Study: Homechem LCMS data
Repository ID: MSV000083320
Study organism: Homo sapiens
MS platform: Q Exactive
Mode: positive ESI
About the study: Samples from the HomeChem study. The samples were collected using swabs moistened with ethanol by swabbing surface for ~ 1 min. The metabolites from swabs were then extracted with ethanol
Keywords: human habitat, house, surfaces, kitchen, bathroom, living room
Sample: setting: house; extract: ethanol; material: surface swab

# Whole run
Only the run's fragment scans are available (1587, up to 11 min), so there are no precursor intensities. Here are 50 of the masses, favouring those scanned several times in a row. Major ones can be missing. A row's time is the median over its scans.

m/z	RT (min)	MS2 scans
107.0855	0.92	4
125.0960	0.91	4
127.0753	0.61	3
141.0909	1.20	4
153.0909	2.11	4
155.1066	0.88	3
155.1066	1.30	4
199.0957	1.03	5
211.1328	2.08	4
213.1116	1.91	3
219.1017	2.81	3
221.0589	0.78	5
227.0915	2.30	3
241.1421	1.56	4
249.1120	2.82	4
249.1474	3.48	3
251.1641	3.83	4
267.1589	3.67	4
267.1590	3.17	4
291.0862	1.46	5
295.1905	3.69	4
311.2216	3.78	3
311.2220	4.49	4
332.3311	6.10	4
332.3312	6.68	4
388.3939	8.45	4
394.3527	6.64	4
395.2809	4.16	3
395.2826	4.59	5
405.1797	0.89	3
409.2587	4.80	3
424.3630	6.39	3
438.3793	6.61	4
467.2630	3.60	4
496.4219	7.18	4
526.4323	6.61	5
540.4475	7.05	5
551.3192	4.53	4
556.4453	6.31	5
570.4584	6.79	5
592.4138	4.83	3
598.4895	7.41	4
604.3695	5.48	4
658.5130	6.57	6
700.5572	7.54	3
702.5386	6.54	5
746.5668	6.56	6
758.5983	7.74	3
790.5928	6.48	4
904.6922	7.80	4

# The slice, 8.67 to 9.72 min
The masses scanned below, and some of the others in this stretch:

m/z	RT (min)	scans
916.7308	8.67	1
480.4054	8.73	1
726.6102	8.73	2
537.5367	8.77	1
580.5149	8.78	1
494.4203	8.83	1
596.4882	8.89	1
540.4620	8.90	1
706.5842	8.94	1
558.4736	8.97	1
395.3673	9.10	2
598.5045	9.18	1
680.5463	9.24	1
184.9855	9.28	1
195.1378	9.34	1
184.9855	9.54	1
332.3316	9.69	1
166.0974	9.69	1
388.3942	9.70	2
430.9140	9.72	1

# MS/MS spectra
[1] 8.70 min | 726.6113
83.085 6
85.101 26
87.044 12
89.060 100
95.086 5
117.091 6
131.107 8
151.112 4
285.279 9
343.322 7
Fragments with one fitting formula: 131.107 C7H15O2+, 117.091 C6H13O2+, 89.060 C4H9O2+, 87.044 C4H7O2+, 85.101 C6H13+, 83.085 C6H11+. No confident formula. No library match.

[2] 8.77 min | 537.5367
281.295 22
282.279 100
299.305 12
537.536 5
Likely N-[2-(hexadecanoylamino)ethyl]hexadecanamide, CCCCCCCCCCCCCCCC(=O)NCCNC(=O)CCCCCCCCCCCCCCC or a close isomer (C34H68N2O2, [M+H]+). (p = 0.73). Class: Fatty Acyls.
Peak formulas, by exact mass: 537.536: C34H69N2O2+ precursor; 299.305: C18H39N2O+; 282.279: C18H36NO+; 281.295: C18H37N2+

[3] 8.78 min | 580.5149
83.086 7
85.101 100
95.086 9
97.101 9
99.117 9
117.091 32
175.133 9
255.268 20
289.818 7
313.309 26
C32H70NO7+; most likely C32H66O7 as [M+NH4]+. No structure assigned. (p = 0.89). Class: Organooxygen compounds.
Chance of each structure for C32H66O7 [M+NH4]+: CCCCCCCCCCCCCCOCC(C)OCC(C)OCC(C)OCC(C)OCC(C)OCC(C)O (in silico): 0.19; something else: 0.81
Peak formulas, by exact mass: 313.309: C20H41O2+; 255.268: C17H35O+; 175.133: C9H19O3+; 117.091: C6H13O2+; 99.117: C7H15+; 97.101: C7H13+; 95.086: C7H11+; 85.101: C6H13+; 83.086: C6H11+

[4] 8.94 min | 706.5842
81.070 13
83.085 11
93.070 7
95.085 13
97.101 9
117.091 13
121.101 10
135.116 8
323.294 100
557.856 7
Fragments with one fitting formula: 121.101 C9H13+, 117.091 C6H13O2+, 97.101 C7H13+, 95.085 C7H11+, 93.070 C7H9+, 83.085 C6H11+, 81.070 C6H9+. Formula candidates: C39H80NO9+, score 0.35. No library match.

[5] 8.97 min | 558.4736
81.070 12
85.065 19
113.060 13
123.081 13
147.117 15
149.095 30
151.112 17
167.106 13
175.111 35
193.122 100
Formula candidates: C32H64NO6+, score 0.75. The first would be C32H60O6 as [M+NH4]+. If C32H64NO6+: fragment formulas: 193.122 C12H17O2+, 175.111 C12H15O+, 167.106 C10H15O2+, 151.112 C10H15O+, 149.095 C10H13O+, 147.117 C11H15+, 123.081 C8H11O+, 113.060 C6H9O2+, 85.065 C5H9O+, 81.070 C6H9+. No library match.

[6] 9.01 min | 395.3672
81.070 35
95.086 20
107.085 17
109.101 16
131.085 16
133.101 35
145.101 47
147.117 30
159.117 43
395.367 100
C29H47+; most likely C29H50O2 as [M+H-2H2O]+. No structure assigned. (p = 0.84). Class: Steroids and steroid derivatives.
Peak formulas, by exact mass: 395.367: C29H47+ precursor; 159.117: C12H15+; 147.117: C11H15+; 145.101: C11H13+; 133.101: C10H13+; 131.085: C10H11+; 109.101: C8H13+; 107.085: C8H11+; 95.086: C7H11+; 81.070: C6H9+

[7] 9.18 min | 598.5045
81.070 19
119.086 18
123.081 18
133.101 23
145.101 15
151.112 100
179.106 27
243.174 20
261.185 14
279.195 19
C35H68NO6+; most likely C35H64O6 as [M+NH4]+. No structure assigned. (p = 0.80).
Peak formulas, by exact mass: 279.195: C17H27O3+; 261.185: C17H25O2+; 243.174: C17H23O+; 179.106: C11H15O2+; 151.112: C10H15O+; 145.101: C11H13+; 133.101: C10H13+; 123.081: C8H11O+; 119.086: C9H11+; 81.070: C6H9+

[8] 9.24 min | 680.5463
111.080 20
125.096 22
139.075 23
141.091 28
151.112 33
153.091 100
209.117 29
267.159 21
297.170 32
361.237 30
Formula candidates: C40H74NO7+, score 0.89. The first would be C40H73NO7 as [M+H]+. If C40H74NO7+: assigned ions: 361.237 C22H33O4+, 297.170 C16H25O5+, 267.159 C15H23O4+, 209.117 C12H17O3+, 153.091 C9H13O2+, 151.112 C10H15O+, 141.091 C8H13O2+, 139.075 C8H11O2+, 125.096 C8H13O+, 111.080 C7H11O+. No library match.

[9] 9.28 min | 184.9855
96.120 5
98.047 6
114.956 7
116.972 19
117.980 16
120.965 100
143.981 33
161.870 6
Likely inorganic or metal-containing ion. (p = 0.80)

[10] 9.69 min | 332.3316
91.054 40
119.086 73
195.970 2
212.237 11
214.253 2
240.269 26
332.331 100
Ion formula probably C23H42N+. (p = 0.79).
Chance of each structure for C23H42N [M]+: dodecyl-[(4-ethylphenyl)methyl]-dimethylazanium, CCCCCCCCCCCC[N+](C)(C)Cc1ccc(CC)cc1: 0.27; Benzyl-dimethyl-tetradecylammonium, CCCCCCCCCCCCCC[N+](C)(C)Cc1ccccc1: 0.08; dodecyl-dimethyl-(1-phenylpropan-2-yl)azanium, CCCCCCCCCCCC[N+](C)(C)C(C)Cc1ccccc1: 0.06; something else: 0.59
Peak formulas, by exact mass: 332.331: C23H42N+ precursor; 240.269: C16H34N+ loss of C7H8; 212.237: C14H30N+; 119.086: C9H11+; 91.054: C7H7+

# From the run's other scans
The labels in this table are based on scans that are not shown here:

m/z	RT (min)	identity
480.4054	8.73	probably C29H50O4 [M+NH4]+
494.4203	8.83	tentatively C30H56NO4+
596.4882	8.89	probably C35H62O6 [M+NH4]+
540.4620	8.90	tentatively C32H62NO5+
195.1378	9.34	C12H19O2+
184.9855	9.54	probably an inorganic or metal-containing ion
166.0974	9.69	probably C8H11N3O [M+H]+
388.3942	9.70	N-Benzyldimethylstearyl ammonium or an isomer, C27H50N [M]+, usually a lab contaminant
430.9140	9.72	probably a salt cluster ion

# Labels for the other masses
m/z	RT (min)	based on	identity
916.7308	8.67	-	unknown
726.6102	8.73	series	probably an ethoxylated polymer, one of a series 44.026 Da apart in neutral mass
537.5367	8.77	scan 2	likely N-[2-(hexadecanoylamino)ethyl]hexadecanamide or an isomer, C34H68N2O2 [M+H]+, usually a lab contaminant
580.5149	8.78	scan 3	probably C32H66O7 [M+NH4]+
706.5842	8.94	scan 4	unknown
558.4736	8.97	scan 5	unknown
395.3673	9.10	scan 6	probably C29H50O2 [M+H-2H2O]+
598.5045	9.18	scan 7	probably C35H64O6 [M+NH4]+
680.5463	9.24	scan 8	unknown
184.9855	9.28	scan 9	probably an inorganic or metal-containing ion
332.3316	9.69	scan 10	tentatively C23H42N+